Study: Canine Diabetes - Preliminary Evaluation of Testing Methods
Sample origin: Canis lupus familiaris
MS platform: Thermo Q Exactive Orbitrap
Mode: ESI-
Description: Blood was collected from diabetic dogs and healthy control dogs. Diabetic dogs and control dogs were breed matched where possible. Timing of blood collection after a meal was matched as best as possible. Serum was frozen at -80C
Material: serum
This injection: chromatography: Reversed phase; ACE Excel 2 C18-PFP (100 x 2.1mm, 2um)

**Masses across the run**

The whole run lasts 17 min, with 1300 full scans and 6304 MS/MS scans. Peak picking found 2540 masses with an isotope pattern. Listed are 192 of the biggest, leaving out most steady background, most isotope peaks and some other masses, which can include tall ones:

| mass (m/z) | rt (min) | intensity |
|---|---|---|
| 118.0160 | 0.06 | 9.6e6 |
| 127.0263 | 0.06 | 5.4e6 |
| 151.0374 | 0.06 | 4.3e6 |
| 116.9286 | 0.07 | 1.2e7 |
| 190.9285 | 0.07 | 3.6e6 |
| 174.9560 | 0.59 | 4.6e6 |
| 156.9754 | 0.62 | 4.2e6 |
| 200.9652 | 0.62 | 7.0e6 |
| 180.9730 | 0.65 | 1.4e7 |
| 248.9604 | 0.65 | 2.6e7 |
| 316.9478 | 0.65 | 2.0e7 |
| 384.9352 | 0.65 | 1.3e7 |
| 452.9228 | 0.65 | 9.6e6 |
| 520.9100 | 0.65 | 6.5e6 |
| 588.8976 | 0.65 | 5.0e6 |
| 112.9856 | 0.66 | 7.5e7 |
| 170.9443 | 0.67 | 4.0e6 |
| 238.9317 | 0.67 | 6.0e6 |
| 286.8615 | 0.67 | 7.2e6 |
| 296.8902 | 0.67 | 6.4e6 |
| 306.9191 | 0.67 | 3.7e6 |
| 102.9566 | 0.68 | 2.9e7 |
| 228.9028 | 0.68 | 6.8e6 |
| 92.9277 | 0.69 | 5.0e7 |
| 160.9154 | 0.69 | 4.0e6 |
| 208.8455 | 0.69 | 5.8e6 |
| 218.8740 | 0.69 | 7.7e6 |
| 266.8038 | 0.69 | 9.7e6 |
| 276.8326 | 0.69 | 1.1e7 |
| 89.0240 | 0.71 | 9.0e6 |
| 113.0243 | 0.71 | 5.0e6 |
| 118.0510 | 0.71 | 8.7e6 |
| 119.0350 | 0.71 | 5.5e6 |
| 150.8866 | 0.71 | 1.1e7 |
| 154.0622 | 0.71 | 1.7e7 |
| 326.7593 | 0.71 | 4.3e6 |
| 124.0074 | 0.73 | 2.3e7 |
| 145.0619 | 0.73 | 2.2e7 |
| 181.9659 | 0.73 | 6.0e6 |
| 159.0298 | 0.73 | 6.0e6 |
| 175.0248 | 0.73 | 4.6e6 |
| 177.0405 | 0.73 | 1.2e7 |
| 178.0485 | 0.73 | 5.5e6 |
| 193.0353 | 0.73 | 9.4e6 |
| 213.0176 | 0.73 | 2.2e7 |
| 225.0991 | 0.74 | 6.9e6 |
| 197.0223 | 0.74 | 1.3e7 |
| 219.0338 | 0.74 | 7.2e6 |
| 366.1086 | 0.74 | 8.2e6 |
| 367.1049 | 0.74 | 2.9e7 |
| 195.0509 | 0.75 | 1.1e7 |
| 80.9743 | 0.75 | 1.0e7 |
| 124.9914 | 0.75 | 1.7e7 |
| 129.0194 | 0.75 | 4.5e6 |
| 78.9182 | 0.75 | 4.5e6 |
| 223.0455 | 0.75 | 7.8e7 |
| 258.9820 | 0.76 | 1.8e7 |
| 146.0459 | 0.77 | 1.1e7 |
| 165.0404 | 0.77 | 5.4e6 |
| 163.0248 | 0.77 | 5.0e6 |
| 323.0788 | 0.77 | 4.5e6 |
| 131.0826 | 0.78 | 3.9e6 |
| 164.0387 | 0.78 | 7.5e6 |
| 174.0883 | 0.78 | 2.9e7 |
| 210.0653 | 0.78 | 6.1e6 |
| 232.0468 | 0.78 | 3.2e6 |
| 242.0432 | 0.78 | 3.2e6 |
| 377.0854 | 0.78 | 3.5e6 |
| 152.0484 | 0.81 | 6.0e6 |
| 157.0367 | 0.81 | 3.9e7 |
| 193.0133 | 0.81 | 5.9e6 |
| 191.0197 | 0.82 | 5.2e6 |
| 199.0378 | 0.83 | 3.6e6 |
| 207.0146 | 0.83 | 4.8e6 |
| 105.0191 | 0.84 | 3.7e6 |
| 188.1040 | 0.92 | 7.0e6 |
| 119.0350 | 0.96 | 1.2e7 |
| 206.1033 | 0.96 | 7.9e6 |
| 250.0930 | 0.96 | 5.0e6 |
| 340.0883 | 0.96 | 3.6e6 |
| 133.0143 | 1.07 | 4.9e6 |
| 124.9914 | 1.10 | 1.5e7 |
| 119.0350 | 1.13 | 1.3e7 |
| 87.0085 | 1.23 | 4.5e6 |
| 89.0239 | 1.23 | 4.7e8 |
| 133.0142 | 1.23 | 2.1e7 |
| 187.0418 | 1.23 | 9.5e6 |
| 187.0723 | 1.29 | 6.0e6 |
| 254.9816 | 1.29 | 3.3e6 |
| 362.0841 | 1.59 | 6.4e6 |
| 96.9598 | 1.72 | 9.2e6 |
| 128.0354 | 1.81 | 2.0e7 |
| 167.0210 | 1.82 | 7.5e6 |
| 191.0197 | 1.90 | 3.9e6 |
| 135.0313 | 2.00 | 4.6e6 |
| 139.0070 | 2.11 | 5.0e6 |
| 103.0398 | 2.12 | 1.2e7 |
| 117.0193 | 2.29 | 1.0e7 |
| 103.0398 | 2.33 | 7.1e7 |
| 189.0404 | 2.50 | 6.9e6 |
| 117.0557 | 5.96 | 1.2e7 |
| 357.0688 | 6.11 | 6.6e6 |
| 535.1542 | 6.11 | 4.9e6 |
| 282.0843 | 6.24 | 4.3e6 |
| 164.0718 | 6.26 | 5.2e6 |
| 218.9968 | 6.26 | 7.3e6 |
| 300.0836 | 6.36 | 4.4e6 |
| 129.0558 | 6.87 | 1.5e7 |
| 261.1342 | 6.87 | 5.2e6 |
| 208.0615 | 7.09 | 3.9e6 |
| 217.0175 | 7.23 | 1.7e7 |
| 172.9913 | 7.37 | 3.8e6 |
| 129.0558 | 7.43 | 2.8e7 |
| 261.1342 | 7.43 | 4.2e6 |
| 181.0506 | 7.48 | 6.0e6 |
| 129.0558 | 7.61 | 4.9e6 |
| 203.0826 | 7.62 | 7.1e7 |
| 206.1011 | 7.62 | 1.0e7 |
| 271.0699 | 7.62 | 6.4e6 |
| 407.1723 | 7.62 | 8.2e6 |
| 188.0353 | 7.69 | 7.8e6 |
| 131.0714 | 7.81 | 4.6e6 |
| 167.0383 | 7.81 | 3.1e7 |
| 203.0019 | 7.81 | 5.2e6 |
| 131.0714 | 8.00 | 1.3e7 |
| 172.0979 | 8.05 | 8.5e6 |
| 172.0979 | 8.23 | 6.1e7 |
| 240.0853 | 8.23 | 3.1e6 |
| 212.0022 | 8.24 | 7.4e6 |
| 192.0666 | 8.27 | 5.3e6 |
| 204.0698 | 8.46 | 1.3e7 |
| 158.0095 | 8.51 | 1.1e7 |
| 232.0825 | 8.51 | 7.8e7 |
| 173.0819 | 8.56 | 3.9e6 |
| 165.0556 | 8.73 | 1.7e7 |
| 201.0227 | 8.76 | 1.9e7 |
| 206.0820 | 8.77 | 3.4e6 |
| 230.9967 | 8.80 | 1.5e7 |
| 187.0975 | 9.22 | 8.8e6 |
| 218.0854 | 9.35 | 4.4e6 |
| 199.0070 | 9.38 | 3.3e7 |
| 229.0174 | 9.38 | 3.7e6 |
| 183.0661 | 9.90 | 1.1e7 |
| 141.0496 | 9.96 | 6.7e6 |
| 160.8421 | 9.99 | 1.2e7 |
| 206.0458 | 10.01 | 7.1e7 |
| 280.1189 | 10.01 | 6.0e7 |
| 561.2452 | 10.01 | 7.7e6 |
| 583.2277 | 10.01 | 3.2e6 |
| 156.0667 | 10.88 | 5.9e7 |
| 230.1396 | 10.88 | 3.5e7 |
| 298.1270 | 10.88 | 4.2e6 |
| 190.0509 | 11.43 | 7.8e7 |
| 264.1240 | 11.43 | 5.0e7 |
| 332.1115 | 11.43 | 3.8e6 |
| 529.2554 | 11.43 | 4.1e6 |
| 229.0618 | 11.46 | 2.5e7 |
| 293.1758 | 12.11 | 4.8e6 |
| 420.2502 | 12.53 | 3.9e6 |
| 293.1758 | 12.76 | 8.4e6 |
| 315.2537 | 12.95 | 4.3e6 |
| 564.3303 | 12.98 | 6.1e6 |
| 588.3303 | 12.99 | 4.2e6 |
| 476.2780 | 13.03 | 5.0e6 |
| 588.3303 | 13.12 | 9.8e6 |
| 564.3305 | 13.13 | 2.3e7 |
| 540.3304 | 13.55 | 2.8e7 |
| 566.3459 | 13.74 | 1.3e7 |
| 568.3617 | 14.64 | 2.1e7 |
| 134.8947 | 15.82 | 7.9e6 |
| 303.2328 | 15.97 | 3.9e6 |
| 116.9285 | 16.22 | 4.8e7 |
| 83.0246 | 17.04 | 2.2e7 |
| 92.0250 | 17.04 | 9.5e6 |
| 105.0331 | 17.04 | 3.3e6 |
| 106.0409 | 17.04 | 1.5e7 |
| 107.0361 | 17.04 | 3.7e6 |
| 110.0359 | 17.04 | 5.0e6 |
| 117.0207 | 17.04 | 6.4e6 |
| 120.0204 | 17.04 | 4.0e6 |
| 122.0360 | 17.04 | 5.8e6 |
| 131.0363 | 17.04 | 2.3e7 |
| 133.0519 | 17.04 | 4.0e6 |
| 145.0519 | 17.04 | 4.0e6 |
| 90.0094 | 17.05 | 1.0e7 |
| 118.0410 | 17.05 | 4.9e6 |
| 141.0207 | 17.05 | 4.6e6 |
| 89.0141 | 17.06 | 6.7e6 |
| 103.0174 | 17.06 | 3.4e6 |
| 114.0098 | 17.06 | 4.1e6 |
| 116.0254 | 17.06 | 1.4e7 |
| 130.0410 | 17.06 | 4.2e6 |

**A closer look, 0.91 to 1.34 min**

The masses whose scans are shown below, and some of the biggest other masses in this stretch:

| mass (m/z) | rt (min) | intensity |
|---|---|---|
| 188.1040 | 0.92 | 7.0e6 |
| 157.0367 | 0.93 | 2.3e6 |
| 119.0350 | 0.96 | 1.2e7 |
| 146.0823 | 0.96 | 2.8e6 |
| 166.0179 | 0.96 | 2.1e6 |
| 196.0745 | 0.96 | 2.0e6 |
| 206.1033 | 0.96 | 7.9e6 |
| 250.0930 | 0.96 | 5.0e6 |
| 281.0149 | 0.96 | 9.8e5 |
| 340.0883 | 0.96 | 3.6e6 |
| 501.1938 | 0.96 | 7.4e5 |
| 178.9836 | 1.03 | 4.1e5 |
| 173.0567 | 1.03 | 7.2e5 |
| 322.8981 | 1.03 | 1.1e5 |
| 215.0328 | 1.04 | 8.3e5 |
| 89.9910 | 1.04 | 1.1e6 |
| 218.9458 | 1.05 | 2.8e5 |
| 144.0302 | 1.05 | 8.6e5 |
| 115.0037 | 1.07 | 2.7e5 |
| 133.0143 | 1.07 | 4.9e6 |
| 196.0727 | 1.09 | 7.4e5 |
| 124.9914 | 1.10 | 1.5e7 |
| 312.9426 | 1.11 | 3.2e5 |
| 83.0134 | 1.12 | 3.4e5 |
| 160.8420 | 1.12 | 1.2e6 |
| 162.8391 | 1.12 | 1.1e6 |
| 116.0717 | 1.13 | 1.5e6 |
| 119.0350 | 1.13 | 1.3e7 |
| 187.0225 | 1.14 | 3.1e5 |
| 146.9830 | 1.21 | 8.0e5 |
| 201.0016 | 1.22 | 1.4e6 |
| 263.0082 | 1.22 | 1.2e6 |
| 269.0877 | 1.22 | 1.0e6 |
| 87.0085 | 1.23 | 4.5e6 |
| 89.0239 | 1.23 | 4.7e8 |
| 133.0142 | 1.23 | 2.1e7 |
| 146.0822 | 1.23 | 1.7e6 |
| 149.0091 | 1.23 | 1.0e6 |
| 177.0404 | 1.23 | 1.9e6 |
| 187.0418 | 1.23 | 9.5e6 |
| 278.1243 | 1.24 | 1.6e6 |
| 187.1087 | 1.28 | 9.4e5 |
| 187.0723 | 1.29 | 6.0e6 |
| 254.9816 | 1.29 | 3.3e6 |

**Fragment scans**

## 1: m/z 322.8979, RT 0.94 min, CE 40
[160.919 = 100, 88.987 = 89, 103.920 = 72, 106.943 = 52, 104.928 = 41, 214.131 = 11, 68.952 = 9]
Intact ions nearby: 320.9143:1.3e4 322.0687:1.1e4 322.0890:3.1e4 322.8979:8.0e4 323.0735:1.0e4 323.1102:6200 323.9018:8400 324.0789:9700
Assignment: Reads as inorganic or metal-containing ion. Confidence 0.80.

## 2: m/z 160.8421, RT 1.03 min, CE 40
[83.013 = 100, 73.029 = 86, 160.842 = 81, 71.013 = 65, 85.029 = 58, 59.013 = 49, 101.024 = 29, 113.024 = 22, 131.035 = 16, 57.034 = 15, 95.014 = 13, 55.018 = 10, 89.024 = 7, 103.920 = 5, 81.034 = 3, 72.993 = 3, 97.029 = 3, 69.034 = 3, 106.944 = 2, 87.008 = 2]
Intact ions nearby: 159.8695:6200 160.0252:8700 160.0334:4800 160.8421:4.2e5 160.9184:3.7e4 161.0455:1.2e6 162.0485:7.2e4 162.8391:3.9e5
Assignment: No confident match or formula. The spectrum may be mixed.

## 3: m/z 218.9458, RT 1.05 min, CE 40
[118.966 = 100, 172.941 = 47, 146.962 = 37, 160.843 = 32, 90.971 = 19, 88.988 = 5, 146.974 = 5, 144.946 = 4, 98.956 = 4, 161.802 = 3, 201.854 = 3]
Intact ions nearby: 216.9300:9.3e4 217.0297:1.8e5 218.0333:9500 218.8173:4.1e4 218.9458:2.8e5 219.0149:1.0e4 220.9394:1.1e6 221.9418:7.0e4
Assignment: Reads as inorganic or metal-containing ion. Confidence 0.80.

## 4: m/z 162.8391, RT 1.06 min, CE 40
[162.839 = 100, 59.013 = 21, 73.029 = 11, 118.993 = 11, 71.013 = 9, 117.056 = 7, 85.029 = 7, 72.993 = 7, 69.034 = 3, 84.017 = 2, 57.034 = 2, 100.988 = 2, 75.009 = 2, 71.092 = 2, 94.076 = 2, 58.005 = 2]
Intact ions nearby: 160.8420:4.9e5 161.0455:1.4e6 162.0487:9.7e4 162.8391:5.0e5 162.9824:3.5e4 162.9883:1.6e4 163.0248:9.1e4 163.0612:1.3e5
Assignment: Unknown.

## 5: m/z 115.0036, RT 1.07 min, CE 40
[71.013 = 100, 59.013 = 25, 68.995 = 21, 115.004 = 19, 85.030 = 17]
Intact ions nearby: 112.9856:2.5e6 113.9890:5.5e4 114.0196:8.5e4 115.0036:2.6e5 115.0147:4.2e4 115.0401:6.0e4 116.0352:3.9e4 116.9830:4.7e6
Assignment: Ion formula C4H3O4-; adduct and structure open. Confidence 1.00.
Peaks:
59.013 C2H3O2-
71.013 C3H3O2-
115.004 C4H3O4- precursor

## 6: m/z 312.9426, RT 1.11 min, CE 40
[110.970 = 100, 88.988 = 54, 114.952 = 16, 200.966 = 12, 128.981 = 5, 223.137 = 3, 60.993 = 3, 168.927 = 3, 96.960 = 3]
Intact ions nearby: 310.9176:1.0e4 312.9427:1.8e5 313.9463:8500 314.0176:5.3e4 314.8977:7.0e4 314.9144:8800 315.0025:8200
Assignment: Reads as inorganic or metal-containing ion. Confidence 0.80.

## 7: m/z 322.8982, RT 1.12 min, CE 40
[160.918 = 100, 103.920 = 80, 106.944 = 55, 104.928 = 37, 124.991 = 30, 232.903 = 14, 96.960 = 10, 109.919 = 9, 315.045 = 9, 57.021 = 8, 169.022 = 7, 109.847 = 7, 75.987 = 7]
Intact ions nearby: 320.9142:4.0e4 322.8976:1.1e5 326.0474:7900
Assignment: Reads as inorganic or metal-containing ion. Confidence 0.80.

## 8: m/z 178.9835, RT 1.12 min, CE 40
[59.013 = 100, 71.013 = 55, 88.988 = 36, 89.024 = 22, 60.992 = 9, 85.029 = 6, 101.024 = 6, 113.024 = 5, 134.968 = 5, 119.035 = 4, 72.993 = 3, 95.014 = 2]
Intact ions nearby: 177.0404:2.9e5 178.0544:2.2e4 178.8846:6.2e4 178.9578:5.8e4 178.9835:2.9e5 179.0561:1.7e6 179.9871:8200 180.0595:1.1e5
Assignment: Unassigned. The spectrum may be mixed.

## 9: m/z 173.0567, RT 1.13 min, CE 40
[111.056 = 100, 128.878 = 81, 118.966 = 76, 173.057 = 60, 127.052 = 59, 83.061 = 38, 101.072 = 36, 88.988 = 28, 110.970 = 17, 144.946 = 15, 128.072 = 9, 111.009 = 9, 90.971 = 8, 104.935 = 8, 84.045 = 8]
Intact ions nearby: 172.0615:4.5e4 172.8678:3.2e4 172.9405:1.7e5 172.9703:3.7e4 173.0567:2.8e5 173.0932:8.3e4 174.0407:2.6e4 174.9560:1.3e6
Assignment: Ion formula C6H9N2O4-; adduct and structure open. Confidence 1.00. Class: Carboxylic acids and derivatives.
Peaks:
83.061 C4H7N2-
84.045 C4H6NO-
88.988 C2HO4-
101.072 C4H9N2O-
111.009 C5H3O3-
111.056 C5H7N2O-
127.052 C5H7N2O2-
173.057 C6H9N2O4- precursor

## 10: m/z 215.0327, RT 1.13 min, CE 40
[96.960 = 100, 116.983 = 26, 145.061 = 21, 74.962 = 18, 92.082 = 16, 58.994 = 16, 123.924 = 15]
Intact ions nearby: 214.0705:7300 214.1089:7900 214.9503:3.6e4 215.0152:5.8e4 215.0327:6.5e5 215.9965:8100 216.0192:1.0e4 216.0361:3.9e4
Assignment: Reads as inorganic or metal-containing ion. Confidence 0.65.

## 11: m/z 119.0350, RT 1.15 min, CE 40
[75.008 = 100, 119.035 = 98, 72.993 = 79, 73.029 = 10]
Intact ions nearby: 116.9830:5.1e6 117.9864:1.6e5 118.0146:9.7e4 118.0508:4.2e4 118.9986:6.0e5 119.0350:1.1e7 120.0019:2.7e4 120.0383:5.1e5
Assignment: Ion formula C4H7O4-; adduct and structure open. Confidence 1.00. Class: Organooxygen compounds.
Peaks:
72.993 C2HO3-
73.029 C3H5O2-
75.008 C2H3O3-
119.035 C4H7O4- precursor

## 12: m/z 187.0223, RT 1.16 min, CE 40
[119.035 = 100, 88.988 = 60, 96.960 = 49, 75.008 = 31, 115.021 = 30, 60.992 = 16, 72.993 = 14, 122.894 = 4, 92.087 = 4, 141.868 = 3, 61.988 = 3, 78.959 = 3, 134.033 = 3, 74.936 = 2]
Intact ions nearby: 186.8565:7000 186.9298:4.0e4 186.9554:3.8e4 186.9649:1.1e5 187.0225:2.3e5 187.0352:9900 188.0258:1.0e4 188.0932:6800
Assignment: Ion formula C5H8NaO6-; adduct and structure open. Confidence 0.97. Class: Organooxygen compounds. Another ion of the same compound would help confirm this.
Peaks:
60.992 CHO3-
72.993 C2HO3-
75.008 C2H3O3-
88.988 C2HO4-
119.035 C4H7O4-

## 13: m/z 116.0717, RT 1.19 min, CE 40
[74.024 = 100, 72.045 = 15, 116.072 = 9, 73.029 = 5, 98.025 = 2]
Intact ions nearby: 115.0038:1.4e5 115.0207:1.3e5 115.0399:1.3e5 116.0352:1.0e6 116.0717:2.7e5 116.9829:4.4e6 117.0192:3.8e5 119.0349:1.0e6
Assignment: Likely formula C5H11NO2 ([M-H]-, ion C5H10NO2-). Confidence 0.92. Class: Carboxylic acids and derivatives.
Ranked candidates for C5H11NO2 [M-H]-:
VALINE, CC(C)C(N)C(=O)O, p=0.17
something else, p=0.83
Peaks:
72.045 C3H6NO-
73.029 C3H5O2-
74.024 C2H4NO2-
116.072 C5H10NO2- precursor

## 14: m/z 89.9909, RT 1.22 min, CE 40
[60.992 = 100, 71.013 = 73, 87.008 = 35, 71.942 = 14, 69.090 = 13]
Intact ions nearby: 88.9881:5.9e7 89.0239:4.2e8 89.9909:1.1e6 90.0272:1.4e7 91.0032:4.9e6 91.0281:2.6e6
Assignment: No annotation. The spectrum may be mixed.

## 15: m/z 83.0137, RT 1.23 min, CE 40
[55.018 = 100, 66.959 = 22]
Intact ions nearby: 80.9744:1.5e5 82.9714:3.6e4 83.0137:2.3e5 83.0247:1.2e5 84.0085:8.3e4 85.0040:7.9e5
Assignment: Tentative composition C4H3O2-. Another ion of the same compound would help confirm this. Confidence 0.80.
Peaks:
55.018 C3H3O-

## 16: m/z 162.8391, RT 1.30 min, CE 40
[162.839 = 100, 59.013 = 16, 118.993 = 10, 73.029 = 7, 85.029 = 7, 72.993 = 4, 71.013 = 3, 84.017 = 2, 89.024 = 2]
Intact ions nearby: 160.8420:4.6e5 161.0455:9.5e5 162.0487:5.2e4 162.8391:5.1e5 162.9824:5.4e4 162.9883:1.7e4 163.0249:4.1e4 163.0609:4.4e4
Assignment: No confident match or formula.

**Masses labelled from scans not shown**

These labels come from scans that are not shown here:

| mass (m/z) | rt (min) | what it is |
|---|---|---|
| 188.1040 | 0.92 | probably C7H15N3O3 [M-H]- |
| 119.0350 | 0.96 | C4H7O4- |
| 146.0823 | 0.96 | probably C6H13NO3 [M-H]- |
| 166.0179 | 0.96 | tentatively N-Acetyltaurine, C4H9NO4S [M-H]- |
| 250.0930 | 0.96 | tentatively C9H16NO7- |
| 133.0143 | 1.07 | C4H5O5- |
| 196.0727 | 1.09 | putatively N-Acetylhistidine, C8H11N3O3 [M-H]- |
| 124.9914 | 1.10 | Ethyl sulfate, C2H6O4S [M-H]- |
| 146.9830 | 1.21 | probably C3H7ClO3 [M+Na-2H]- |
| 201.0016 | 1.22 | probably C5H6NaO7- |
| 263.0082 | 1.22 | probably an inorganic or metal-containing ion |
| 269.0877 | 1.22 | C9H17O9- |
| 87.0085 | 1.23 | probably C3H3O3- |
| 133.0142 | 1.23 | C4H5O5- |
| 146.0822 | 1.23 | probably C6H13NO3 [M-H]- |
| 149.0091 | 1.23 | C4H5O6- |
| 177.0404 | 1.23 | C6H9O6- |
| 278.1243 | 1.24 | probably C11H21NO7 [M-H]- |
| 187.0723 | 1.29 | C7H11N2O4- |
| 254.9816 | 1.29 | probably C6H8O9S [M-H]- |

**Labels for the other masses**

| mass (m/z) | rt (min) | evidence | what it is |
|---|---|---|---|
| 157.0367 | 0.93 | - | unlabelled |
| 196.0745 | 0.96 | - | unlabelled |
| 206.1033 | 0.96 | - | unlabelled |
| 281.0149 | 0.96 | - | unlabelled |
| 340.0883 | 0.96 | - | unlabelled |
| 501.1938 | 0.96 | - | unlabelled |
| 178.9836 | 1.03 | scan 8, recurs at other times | unlabelled (perhaps background, or a peak's tail) |
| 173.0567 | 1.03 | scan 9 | C6H9N2O4- |
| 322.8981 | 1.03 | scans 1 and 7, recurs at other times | probably an inorganic or metal-containing ion (perhaps background, or a peak's tail) |
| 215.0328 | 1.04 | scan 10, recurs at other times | probably an inorganic or metal-containing ion (perhaps background, or a peak's tail) |
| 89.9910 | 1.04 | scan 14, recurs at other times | unlabelled (perhaps background, or a peak's tail) |
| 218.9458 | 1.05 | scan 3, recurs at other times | probably an inorganic or metal-containing ion (perhaps background, or a peak's tail) |
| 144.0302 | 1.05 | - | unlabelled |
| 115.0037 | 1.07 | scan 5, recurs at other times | C4H3O4- (perhaps background, or a peak's tail) |
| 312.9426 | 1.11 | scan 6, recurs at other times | probably an inorganic or metal-containing ion (perhaps background, or a peak's tail) |
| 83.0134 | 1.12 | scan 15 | tentatively C4H3O2- |
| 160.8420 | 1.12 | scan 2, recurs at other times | unlabelled (perhaps background, or a peak's tail) |
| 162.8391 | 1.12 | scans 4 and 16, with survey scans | probably an isotope peak of 160.8420 |
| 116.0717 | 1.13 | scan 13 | probably C5H11NO2 [M-H]- |
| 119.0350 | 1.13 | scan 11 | C4H7O4- |
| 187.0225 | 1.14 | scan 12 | probably C5H8NaO6- |
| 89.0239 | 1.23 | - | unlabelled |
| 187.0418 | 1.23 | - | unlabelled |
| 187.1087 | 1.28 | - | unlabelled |